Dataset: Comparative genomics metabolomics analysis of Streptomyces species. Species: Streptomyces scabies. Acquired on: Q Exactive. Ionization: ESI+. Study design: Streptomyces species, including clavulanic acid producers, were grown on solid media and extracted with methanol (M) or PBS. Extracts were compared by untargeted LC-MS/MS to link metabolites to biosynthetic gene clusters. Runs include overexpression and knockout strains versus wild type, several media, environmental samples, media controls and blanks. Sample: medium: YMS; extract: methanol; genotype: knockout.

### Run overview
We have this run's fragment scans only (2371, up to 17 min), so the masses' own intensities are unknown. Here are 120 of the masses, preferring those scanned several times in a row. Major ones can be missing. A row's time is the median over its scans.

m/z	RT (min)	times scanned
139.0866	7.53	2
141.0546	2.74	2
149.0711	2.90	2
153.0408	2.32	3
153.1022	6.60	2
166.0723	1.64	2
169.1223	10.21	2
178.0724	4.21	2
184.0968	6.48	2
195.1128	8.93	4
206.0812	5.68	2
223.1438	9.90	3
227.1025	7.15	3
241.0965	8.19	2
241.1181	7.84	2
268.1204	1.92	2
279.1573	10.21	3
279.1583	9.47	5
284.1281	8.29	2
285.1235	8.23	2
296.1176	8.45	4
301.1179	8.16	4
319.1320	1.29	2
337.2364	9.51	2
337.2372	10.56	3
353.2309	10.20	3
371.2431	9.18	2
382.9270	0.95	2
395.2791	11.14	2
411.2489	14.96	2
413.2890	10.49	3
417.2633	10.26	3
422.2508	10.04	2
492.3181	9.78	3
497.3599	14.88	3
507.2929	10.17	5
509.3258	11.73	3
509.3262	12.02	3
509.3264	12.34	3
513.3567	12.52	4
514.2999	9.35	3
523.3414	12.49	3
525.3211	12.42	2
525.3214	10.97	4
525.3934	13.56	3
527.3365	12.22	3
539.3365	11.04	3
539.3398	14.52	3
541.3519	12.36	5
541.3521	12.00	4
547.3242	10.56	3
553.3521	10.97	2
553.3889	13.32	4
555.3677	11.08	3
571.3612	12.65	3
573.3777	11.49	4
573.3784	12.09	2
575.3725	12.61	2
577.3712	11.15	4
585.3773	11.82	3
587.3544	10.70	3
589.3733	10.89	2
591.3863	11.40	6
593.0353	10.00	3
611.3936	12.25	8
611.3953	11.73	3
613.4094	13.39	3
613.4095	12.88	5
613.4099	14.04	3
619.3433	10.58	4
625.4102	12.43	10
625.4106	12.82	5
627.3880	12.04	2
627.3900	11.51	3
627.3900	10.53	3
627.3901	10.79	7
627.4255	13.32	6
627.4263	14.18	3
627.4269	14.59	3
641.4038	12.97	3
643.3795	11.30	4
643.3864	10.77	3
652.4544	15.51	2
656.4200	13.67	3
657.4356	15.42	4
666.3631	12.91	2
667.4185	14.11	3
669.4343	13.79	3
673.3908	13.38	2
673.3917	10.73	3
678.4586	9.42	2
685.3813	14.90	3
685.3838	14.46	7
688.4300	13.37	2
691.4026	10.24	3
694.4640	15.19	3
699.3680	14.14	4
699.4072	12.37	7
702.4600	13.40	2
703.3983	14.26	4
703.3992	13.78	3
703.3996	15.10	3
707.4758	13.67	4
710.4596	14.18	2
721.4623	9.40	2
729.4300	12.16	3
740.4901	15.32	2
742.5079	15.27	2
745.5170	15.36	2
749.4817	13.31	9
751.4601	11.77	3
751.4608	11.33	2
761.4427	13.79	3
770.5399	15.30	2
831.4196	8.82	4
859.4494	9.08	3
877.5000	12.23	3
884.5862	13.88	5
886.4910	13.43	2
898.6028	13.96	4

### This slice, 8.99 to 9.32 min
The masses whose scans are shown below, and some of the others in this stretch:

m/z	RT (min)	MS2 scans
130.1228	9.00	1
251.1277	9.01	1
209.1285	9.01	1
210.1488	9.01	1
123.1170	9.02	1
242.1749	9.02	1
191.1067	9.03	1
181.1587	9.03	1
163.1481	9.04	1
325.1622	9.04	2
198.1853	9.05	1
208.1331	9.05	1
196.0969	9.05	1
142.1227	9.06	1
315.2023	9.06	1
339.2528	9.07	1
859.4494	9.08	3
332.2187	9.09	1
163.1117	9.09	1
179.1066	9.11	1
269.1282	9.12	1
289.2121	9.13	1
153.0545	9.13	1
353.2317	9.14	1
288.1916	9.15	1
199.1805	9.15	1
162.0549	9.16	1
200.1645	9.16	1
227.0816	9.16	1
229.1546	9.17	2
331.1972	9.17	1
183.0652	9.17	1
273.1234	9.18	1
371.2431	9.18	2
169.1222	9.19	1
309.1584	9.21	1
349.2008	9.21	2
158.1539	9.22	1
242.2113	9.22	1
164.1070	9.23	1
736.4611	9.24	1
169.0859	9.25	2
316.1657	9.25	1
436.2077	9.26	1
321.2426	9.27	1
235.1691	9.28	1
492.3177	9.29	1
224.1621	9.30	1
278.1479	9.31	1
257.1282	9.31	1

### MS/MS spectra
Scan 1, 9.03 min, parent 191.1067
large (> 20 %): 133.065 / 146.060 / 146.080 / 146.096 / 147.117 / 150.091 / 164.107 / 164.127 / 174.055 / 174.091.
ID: Neutral losses: CO2 to 147.117. By mass alone: 150.091 C9H12NO+, 147.117 C11H15+, 146.096 C10H12N+, 133.065 C9H9O+.

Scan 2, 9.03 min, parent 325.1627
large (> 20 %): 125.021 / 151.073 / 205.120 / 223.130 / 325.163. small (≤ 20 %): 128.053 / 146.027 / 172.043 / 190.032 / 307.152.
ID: Ion C15H26NaO6+, likely [M+Na]+ of C15H26O6; structure open. Estimated probability 0.94.
Peaks: 125.021 C4H6NaO3+; 151.073 C7H12NaO2+ (loss of C8H14O4); 205.120 C11H18NaO2+ (loss of C4H8O4); 223.130 C11H20NaO3+ (loss of C4H6O3); 307.152 C15H24NaO5+ (loss of H2O); 325.163 C15H26NaO6+ (precursor)

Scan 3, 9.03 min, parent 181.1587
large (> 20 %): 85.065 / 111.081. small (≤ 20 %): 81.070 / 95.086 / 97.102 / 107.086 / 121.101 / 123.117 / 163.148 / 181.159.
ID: The ion is C12H21O+. Estimated probability 1.00.
Chance of each structure for C12H20O [M+H]+: CC(=O)C=CC1(C)CCCC1(C)C (in silico): 0.05; 4-(2,2-dimethylcyclohexyl)but-3-en-2-one, CC(=O)C=CC1CCCCC1(C)C: 0.04; 5,9-dimethyldeca-3,8-dien-2-one, CC(=O)C=CC(C)CCC=C(C)C: 0.03; other: 0.88
Peaks: 81.070 C6H9+ (loss of C6H12O); 85.065 C5H9O+ (loss of C7H12); 95.086 C7H11+ (loss of C5H10O); 97.102 C7H13+ (loss of C5H8O); 107.086 C8H11+ (loss of C4H10O); 111.081 C7H11O+ (loss of C5H10); 121.101 C9H13+ (loss of C3H8O); 123.117 C9H15+ (loss of C3H6O); 163.148 C12H19+ (loss of H2O); 181.159 C12H21O+ (precursor)

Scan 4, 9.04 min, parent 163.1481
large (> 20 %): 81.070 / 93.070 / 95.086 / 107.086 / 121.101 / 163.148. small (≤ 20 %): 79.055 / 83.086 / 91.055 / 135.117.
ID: The ion is C12H19+. Estimated probability 1.00.
Peaks: 79.055 C6H7+ (loss of C6H12); 81.070 C6H9+ (loss of C6H10); 83.086 C6H11+ (loss of C6H8); 91.055 C7H7+ (loss of C5H12); 93.070 C7H9+ (loss of C5H10); 95.086 C7H11+ (loss of C5H8); 107.086 C8H11+ (loss of C4H8); 121.101 C9H13+ (loss of C3H6); 135.117 C10H15+ (loss of C2H4); 163.148 C12H19+ (precursor)

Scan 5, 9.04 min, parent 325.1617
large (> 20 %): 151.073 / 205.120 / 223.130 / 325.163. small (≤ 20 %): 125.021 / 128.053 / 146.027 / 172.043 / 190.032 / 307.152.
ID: Ion C15H26NaO6+, likely [M+Na]+ of C15H26O6; structure open. Estimated probability 0.94.
Peaks: 125.021 C4H6NaO3+; 151.073 C7H12NaO2+ (loss of C8H14O4); 205.120 C11H18NaO2+ (loss of C4H8O4); 223.130 C11H20NaO3+ (loss of C4H6O3); 307.152 C15H24NaO5+ (loss of H2O); 325.163 C15H26NaO6+ (precursor)

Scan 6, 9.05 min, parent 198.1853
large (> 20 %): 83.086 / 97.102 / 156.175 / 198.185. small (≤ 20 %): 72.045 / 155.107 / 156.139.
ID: Ion C12H24NO+, likely [M+H]+ of C12H23NO; structure open. Estimated probability 0.85.
Peaks: 72.045 C3H6NO+ (loss of C9H18); 83.086 C6H11+ (loss of C6H13NO); 97.102 C7H13+ (loss of C5H11NO); 156.139 C9H18NO+ (loss of C3H6); 156.175 C10H22N+ (loss of C2H2O); 198.185 C12H24NO+ (precursor)

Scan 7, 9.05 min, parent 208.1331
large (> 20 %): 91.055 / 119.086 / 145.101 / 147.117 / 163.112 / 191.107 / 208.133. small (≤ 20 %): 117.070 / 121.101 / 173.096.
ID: The ion is C12H18NO2+. Estimated probability 0.96.
Peaks: 91.055 C7H7+ (loss of C5H11NO2); 117.070 C9H9+ (loss of C3H9NO2); 119.086 C9H11+ (loss of C3H7NO2); 121.101 C9H13+ (loss of C3H5NO2); 145.101 C11H13+ (loss of CH5NO2); 147.117 C11H15+ (loss of CH3NO2); 163.112 C11H15O+ (loss of CH3NO); 173.096 C12H13O+ (loss of H2O + NH3); 191.107 C12H15O2+ (loss of NH3); 208.133 C12H18NO2+ (precursor)

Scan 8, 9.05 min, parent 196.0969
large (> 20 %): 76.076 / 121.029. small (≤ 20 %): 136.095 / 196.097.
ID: Ion C10H14NO3+, likely [M+H]+ of C10H13NO3; structure open. Estimated probability 0.99.
Chance of each structure for C10H13NO3 [M+H]+: 2-hydroxy-N-(3-hydroxypropyl)benzamide, O=C(NCCCO)c1ccccc1O (in silico): 0.06; 2-hydroxy-N-[(2R)-1-hydroxypropan-2-yl]benzamide, CC(CO)NC(=O)c1ccccc1O: 0.04; other: 0.90
Peaks: 76.076 C3H10NO+ (loss of C7H4O2); 121.029 C7H5O2+ (loss of C3H9NO); 196.097 C10H14NO3+ (precursor)

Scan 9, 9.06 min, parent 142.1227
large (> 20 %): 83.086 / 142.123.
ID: The ion is C8H16NO+. Estimated probability 1.00.
Peaks: 83.086 C6H11+ (loss of C2H5NO); 142.123 C8H16NO+ (precursor)

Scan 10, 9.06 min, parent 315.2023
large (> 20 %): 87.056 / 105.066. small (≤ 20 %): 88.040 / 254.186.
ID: Tentative formulas, best first: C14H27N4O4+ 0.60. If right, neutral C14H26N4O4, [M+H]+. Assuming C14H27N4O4+: assigned ions: 254.186 C13H24N3O2+, 105.066 C3H9N2O2+, 88.040 C3H6NO2+, 87.056 C3H7N2O+.

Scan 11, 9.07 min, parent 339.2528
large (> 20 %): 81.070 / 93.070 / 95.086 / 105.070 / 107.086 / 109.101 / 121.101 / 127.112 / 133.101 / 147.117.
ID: Ion C20H35O4+, likely [M+H]+ of C20H34O4; structure open. Estimated probability 0.74.
Peaks: 81.070 C6H9+; 93.070 C7H9+; 95.086 C7H11+; 105.070 C8H9+; 107.086 C8H11+; 109.101 C8H13+; 121.101 C9H13+; 127.112 C8H15O+; 133.101 C10H13+; 147.117 C11H15+ (loss of C9H20O4)

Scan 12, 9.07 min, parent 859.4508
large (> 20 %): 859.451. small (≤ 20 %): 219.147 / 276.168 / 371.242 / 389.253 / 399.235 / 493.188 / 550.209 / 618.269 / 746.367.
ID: Unknown.

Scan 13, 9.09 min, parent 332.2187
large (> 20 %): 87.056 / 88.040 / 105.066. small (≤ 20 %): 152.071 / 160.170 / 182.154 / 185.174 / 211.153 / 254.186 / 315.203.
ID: By mass alone: 160.170 C9H22NO+, 152.071 C8H10NO2+, 105.066 C3H9N2O2+, 88.040 C3H6NO2+, 87.056 C3H7N2O+.

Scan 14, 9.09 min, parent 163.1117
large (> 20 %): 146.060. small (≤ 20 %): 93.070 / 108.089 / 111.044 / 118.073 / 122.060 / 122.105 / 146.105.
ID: Best ion formula, uncertain: C11H15O+. Some main peaks are unassigned, so the spectrum may be mixed.

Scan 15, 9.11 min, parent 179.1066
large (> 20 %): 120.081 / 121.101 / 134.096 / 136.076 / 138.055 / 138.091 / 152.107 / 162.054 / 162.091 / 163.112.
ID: By mass alone: 163.112 C11H15O+, 136.076 C8H10NO+, 134.096 C9H12N+, 121.101 C9H13+, 120.081 C8H10N+. Often a marker: 136.076 (tyrosine immonium), 120.081 (phenylalanine immonium); isomers are possible.

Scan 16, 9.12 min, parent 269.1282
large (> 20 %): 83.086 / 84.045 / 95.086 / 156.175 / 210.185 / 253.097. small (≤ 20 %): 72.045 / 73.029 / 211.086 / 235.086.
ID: Best ion formula, uncertain: C16H17N2O2+. Another ion of the same compound would help confirm this. Estimated probability 0.59.
Peaks: 72.045 C3H6NO+ (loss of C13H11NO); 73.029 C3H5O2+ (loss of C13H12N2); 83.086 C6H11+ (loss of C10H6N2O2); 84.045 C4H6NO+ (loss of C12H11NO); 95.086 C7H11+ (loss of C9H6N2O2); 211.086 C13H11N2O+ (loss of C3H6O); 235.086 C15H11N2O+; 253.097 C15H13N2O2+ (loss of CH4)

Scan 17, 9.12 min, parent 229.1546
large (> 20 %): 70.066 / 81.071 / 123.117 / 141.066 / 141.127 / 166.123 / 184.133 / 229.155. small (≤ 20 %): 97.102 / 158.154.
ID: Best ion formula, uncertain: C11H21N2O3+. Estimated probability 0.86.
Peaks: 70.066 C4H8N+ (loss of C7H13NO3); 81.071 C6H9+ (loss of C5H12N2O3); 97.102 C7H13+ (loss of C4H8N2O3); 123.117 C9H15+ (loss of C2H6N2O3); 141.066 C6H9N2O2+ (loss of C5H12O); 141.127 C9H17O+ (loss of C2H4N2O2); 158.154 C9H20NO+ (loss of C2HNO2); 166.123 C10H16NO+ (loss of CH5NO2); 184.133 C10H18NO2+ (loss of CH3NO); 229.155 C11H21N2O3+ (precursor)

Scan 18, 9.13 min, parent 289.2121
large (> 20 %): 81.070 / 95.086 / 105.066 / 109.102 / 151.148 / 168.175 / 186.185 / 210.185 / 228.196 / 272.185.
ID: Best ion formula, uncertain: C14H29N2O4+. Estimated probability 0.79.
Peaks: 81.070 C6H9+; 95.086 C7H11+ (loss of C7H18N2O4); 105.066 C3H9N2O2+ (loss of C11H20O2); 109.102 C8H13+ (loss of C6H16N2O4); 151.148 C11H19+ (loss of C3H10N2O4); 168.175 C11H22N+ (loss of C3H7NO4); 186.185 C11H24NO+ (loss of C3H5NO3); 210.185 C13H24NO+ (loss of CH5NO3); 228.196 C13H26NO2+ (loss of CH3NO2); 272.185 C14H26NO4+ (loss of NH3)

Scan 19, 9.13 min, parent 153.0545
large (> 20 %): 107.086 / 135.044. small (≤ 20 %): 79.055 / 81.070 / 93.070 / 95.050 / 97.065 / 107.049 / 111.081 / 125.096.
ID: Ion C8H9O3+, likely [M+H]+ of C8H8O3; structure open. Estimated probability 0.96.
Peaks: 79.055 C6H7+ (loss of C2H2O3); 81.070 C6H9+ (loss of C2O3); 95.050 C6H7O+ (loss of C2H2O2); 97.065 C6H9O+ (loss of C2O2); 107.049 C7H7O+ (loss of CH2O2); 135.044 C8H7O2+ (loss of H2O)

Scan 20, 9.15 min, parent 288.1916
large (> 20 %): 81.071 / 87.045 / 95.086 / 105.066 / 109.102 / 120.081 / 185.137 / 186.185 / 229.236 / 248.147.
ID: By mass alone: 109.102 C8H13+, 105.066 C3H9N2O2+, 95.086 C7H11+, 87.045 C4H7O2+, 81.071 C6H9+. Tentative formulas, best first: C13H26N3O4+ 0.33.

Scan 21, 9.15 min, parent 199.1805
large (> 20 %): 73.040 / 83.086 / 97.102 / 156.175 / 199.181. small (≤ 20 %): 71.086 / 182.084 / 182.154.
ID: Ion C11H23N2O+, likely [M+H]+ of C11H22N2O; structure open. Estimated probability 0.73.
Peaks: 71.086 C5H11+ (loss of C6H12N2O); 73.040 C2H5N2O+ (loss of C9H18); 83.086 C6H11+ (loss of C5H12N2O); 97.102 C7H13+ (loss of C4H10N2O); 156.175 C10H22N+ (loss of HNCO); 182.154 C11H20NO+ (loss of NH3); 199.181 C11H23N2O+ (precursor)

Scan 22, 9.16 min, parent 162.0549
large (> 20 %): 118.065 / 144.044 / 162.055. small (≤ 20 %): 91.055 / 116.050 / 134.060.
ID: Indole-3-carboxylic acid, C9H7NO2, [M+H]+, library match (level 2). SMILES O=C(O)c1c[nH]c2ccccc12. (Organoheterocyclic compounds / Indoles and derivatives).
Peaks: 91.055 C7H7+ (loss of C2HNO2); 116.050 C8H6N+ (loss of CH2O2); 118.065 C8H8N+ (loss of CO2); 134.060 C8H8NO+ (loss of CO); 144.044 C9H6NO+ (loss of H2O); 162.055 C9H8NO2+ (precursor)

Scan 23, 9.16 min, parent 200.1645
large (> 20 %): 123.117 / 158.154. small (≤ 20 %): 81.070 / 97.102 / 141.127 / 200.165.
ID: The ion is C11H22NO2+. Estimated probability 1.00.
Peaks: 81.070 C6H9+ (loss of C5H13NO2); 97.102 C7H13+ (loss of C4H9NO2); 123.117 C9H15+ (loss of C2H7NO2); 141.127 C9H17O+ (loss of C2H5NO); 158.154 C9H20NO+ (loss of C2H2O); 200.165 C11H22NO2+ (precursor)

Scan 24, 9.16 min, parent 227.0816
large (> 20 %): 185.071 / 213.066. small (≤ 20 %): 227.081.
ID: [M+H]+ of C13H10N2O2; best candidate, uncertain: methyl 9H-pyrido[3,4-b]indole-3-carboxylate, COC(=O)c1cc2c(cn1)[nH]c1ccccc12. Estimated probability 0.63.
Chance of each structure for C13H10N2O2 [M+H]+: methyl 9H-pyrido[3,4-b]indole-3-carboxylate, COC(=O)c1cc2c(cn1)[nH]c1ccccc12: 0.63; COC(=O)c1nccc2c1[nH]c1ccccc12: 0.12; other: 0.25
Peaks: 185.071 C11H9N2O+ (loss of C2H2O); 213.066 C12H9N2O2+ (loss of CH2); 227.081 C13H11N2O2+ (precursor)

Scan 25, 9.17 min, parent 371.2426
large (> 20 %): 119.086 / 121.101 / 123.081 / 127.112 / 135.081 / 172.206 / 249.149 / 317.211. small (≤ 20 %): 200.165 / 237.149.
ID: Ion C20H35O6+, likely [M+H]+ of C20H34O6; structure open. Estimated probability 0.85.
Peaks: 119.086 C9H11+; 121.101 C9H13+; 123.081 C8H11O+; 127.112 C8H15O+; 135.081 C9H11O+; 237.149 C14H21O3+ (loss of C6H14O3); 317.211 C20H29O3+ (loss of 3 H2O)

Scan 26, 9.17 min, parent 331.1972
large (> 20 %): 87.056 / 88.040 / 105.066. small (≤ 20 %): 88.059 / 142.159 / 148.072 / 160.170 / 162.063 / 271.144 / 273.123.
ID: By mass alone: 160.170 C9H22NO+, 142.159 C9H20N+, 105.066 C3H9N2O2+, 88.040 C3H6NO2+, 87.056 C3H7N2O+. Tentative formulas, best first: C14H27N4O5+ 0.20.

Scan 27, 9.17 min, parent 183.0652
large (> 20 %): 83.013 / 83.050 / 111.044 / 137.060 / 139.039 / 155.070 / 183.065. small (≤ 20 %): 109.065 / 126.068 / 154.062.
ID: The ion is C9H11O4+. Estimated probability 1.00.
Peaks: 83.013 C4H3O2+ (loss of C5H8O2); 83.050 C5H7O+ (loss of C4H4O3); 109.065 C7H9O+ (loss of C2H2O3); 111.044 C6H7O2+ (loss of C3H4O2); 137.060 C8H9O2+ (loss of CH2O2); 139.039 C7H7O3+ (loss of C2H4O); 154.062 C8H10O3+•; 155.070 C8H11O3+ (loss of CO); 183.065 C9H11O4+ (precursor)

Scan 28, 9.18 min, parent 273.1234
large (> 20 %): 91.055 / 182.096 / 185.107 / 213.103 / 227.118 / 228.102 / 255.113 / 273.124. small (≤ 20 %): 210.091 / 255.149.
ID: The ion is C15H17N2O3+. Estimated probability 0.99.
Peaks: 91.055 C7H7+ (loss of C8H10N2O3); 182.096 C13H12N+ (loss of C2H5NO3); 185.107 C12H13N2+ (loss of C3H4O3); 210.091 C14H12NO+ (loss of CH5NO2); 213.103 C13H13N2O+ (loss of C2H4O2); 227.118 C14H15N2O+ (loss of CH2O2); 228.102 C14H14NO2+ (loss of CH3NO); 255.113 C15H15N2O2+ (loss of H2O); 273.124 C15H17N2O3+ (precursor)

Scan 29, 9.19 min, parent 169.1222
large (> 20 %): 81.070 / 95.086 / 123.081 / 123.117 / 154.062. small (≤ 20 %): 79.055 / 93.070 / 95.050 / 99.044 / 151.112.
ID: Ion C10H17O2+, likely [M+H]+ of C10H16O2; structure open. Estimated probability 0.73.
Peaks: 79.055 C6H7+ (loss of C4H10O2); 81.070 C6H9+ (loss of C4H8O2); 93.070 C7H9+ (loss of C3H8O2); 95.050 C6H7O+ (loss of C4H10O); 95.086 C7H11+ (loss of C3H6O2); 99.044 C5H7O2+ (loss of C5H10); 123.081 C8H11O+ (loss of C2H6O); 123.117 C9H15+ (loss of CH2O2); 151.112 C10H15O+ (loss of H2O)

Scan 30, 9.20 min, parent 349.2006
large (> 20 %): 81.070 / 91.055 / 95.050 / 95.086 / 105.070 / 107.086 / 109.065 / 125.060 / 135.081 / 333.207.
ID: Ion C20H29O5+, likely [M+H]+ of C20H28O5; structure open. Estimated probability 0.95.
Peaks: 81.070 C6H9+; 91.055 C7H7+; 95.050 C6H7O+; 95.086 C7H11+; 105.070 C8H9+; 107.086 C8H11+; 109.065 C7H9O+; 125.060 C7H9O2+; 135.081 C9H11O+

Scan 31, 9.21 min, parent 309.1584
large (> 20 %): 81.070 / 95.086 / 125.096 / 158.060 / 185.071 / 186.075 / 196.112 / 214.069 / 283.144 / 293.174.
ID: By mass alone: 125.096 C8H13O+, 95.086 C7H11+, 81.070 C6H9+.

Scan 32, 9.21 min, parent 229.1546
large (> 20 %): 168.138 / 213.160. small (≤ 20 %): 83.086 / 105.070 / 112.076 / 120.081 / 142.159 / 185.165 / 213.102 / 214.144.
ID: Best ion formula, uncertain: C11H21N2O3+. Estimated probability 0.77.
Peaks: 83.086 C6H11+ (loss of C5H10N2O3); 105.070 C8H9+; 112.076 C6H10NO+ (loss of C5H11NO2); 120.081 C8H10N+; 142.159 C9H20N+ (loss of C2HNO3); 168.138 C10H18NO+ (loss of CH3NO2); 185.165 C10H21N2O+ (loss of CO2)

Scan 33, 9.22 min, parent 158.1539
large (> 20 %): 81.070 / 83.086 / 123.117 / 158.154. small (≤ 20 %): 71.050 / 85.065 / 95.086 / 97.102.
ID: The ion is C9H20NO+. Estimated probability 1.00.
Peaks: 71.050 C4H7O+ (loss of C5H13N); 81.070 C6H9+; 83.086 C6H11+ (loss of C3H9NO); 85.065 C5H9O+ (loss of C4H11N); 95.086 C7H11+; 97.102 C7H13+ (loss of C2H7NO); 123.117 C9H15+ (loss of H2O + NH3); 158.154 C9H20NO+ (precursor)

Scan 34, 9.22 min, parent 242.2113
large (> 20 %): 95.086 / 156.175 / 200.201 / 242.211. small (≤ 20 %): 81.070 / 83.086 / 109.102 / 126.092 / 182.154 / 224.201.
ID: Ion C14H28NO2+, likely [M+H]+ of C14H27NO2; structure open. Estimated probability 0.84.
Chance of each structure for C14H27NO2 [M+H]+: N-(11-oxododecyl)acetamide, CC(=O)CCCCCCCCCCNC(C)=O: 0.26; N-(12-oxododecyl)acetamide, CC(=O)NCCCCCCCCCCCC=O: 0.07; CCCCCCCCCC(NC(C)=O)C(C)=O (in silico): 0.04; other: 0.63
Peaks: 81.070 C6H9+ (loss of C8H19NO2); 83.086 C6H11+ (loss of C8H17NO2); 95.086 C7H11+ (loss of C7H17NO2); 109.102 C8H13+ (loss of C6H15NO2); 126.092 C7H12NO+ (loss of C7H16O); 156.175 C10H22N+ (loss of C4H6O2); 182.154 C11H20NO+ (loss of C3H8O); 200.201 C12H26NO+ (loss of C2H2O); 224.201 C14H26NO+ (loss of H2O); 242.211 C14H28NO2+ (precursor)

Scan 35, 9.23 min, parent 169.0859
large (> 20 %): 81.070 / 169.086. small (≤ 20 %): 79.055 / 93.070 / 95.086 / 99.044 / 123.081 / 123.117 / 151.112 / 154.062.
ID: Ion C9H13O3+, likely [M+H]+ of C9H12O3; structure open. Estimated probability 0.99. Likely class: Pyrans.
Chance of each structure for C9H12O3 [M+H]+: Germicidin D, Cc1c(O)cc(C(C)C)oc1=O: 0.27; 3,6-diethyl-4-hydroxypyran-2-one, CCc1cc(O)c(CC)c(=O)o1: 0.23; 4-hydroxy-5-methyl-6-propan-2-ylpyran-2-one, Cc1c(O)cc(=O)oc1C(C)C: 0.17; 2-ethyl-5-hydroxy-3,6-dimethylpyran-4-one, CCc1oc(C)c(O)c(=O)c1C: 0.05; 2-ethyl-3-hydroxy-5,6-dimethylpyran-4-one, CCc1oc(C)c(C)c(=O)c1O: 0.04; other: 0.24
Peaks: 79.055 C6H7+ (loss of C3H6O3); 81.070 C6H9+ (loss of C3H4O3); 93.070 C7H9+ (loss of C2H4O3); 95.086 C7H11+ (loss of C2H2O3); 99.044 C5H7O2+ (loss of C4H6O); 123.081 C8H11O+ (loss of CH2O2); 154.062 C8H10O3+•; 169.086 C9H13O3+ (precursor)

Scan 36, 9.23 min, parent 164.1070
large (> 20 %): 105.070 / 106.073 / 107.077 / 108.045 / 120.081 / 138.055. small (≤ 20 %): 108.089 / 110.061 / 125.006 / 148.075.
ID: Ion C10H14NO+, likely [M+H]+ of C10H13NO; structure open. Estimated probability 0.80.
Peaks: 105.070 C8H9+ (loss of C2H5NO); 108.045 C6H6NO+ (loss of C4H8); 110.061 C6H8NO+ (loss of C4H6); 120.081 C8H10N+ (loss of C2H4O); 148.075 C9H10NO+ (loss of CH4)

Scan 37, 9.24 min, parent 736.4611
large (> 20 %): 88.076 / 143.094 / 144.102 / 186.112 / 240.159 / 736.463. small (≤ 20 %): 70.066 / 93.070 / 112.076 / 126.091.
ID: By mass alone: 144.102 C7H14NO2+, 126.091 C7H12NO+, 112.076 C6H10NO+, 93.070 C7H9+, 88.076 C4H10NO+. Tentative formulas, best first: C33H71NO14P+ 0.15.

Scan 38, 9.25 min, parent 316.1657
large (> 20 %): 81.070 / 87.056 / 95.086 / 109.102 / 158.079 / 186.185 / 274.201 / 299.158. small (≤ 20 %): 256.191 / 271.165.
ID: Best ion formula, uncertain: C17H22N3O3+. Another ion of the same compound would help confirm this. Estimated probability 0.53.
Peaks: 81.070 C6H9+; 87.056 C3H7N2O+; 95.086 C7H11+; 109.102 C8H13+

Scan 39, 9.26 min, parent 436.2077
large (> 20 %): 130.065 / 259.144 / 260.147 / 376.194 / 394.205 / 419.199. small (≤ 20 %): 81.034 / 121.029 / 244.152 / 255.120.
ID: By mass alone: 130.065 C9H8N+. Often a marker: 130.065 (indole methylene); isomers are possible.

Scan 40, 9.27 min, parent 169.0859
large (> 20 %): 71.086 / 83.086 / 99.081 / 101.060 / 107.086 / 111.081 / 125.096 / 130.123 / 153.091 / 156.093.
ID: Neutral losses: CO2 to 125.096, C3H2O3 to 83.086. By mass alone: 125.096 C8H13O+, 111.081 C7H11O+, 107.086 C8H11+, 101.060 C5H9O2+, 99.081 C6H11O+, 83.086 C6H11+.

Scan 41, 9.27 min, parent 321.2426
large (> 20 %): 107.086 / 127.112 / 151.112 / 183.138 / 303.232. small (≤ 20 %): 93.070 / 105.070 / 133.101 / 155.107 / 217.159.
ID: The ion is C20H33O3+. Estimated probability 1.00.
Peaks: 93.070 C7H9+; 105.070 C8H9+; 107.086 C8H11+; 127.112 C8H15O+ (loss of C12H18O2); 133.101 C10H13+ (loss of C10H20O3); 151.112 C10H15O+ (loss of C10H18O2); 155.107 C9H15O2+ (loss of C11H18O); 183.138 C11H19O2+ (loss of C9H14O); 217.159 C15H21O+ (loss of C5H12O2); 303.232 C20H31O2+ (loss of H2O)

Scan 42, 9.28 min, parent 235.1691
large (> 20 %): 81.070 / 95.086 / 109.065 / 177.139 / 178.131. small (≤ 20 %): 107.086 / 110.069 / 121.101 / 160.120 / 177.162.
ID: Ion C15H23O2+, likely [M+H]+ of C15H22O2; structure open. Some main peaks are unassigned, so the spectrum may be mixed.

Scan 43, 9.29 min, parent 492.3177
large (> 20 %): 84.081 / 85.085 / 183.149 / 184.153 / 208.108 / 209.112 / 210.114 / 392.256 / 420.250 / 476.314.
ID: By mass alone: 84.081 C5H10N+. Often a marker: 84.081 (lysine or pipecolate immonium); isomers are possible.

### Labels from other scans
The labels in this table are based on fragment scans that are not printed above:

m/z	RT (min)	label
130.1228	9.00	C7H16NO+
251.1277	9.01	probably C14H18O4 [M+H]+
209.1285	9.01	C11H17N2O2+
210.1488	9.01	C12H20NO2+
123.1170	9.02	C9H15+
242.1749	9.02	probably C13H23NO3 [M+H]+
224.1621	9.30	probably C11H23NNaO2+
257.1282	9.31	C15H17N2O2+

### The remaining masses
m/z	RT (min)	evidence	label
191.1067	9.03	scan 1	unlabelled
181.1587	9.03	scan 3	C12H21O+
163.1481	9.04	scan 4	C12H19+
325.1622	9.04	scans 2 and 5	probably C15H26O6 [M+Na]+
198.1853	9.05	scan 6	probably C12H23NO [M+H]+
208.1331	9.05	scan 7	C12H18NO2+
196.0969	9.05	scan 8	probably C10H13NO3 [M+H]+
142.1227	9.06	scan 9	C8H16NO+
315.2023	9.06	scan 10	unlabelled
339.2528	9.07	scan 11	probably C20H34O4 [M+H]+
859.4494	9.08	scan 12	unlabelled
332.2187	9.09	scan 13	unlabelled
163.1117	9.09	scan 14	tentatively C11H15O+ (the spectrum may be mixed)
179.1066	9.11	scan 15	unlabelled
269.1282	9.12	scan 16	tentatively C16H17N2O2+
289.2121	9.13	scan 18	tentatively C14H29N2O4+
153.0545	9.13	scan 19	probably C8H8O3 [M+H]+
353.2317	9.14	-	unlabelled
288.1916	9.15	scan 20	unlabelled
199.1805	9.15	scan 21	probably C11H22N2O [M+H]+
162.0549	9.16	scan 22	putatively Indole-3-carboxylic acid, C9H7NO2 [M+H]+
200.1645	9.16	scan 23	C11H22NO2+
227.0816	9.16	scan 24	tentatively methyl 9H-pyrido[3,4-b]indole-3-carboxylate, C13H10N2O2 [M+H]+
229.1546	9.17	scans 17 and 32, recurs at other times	tentatively C11H21N2O3+ (perhaps background, or a peak's tail)
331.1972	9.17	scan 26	unlabelled
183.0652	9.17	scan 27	C9H11O4+
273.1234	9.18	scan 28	C15H17N2O3+
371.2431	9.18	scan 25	probably C20H34O6 [M+H]+
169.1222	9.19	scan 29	probably C10H16O2 [M+H]+
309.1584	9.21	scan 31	unlabelled
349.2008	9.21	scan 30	probably C20H28O5 [M+H]+
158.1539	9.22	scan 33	C9H20NO+
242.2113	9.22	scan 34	probably C14H27NO2 [M+H]+
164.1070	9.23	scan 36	probably C10H13NO [M+H]+
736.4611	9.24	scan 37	unlabelled
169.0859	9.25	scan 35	probably C9H12O3 [M+H]+
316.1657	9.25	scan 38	tentatively C17H22N3O3+
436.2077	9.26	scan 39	unlabelled
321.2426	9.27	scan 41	C20H33O3+
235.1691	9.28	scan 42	probably C15H22O2 [M+H]+ (the spectrum may be mixed)
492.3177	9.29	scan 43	unlabelled
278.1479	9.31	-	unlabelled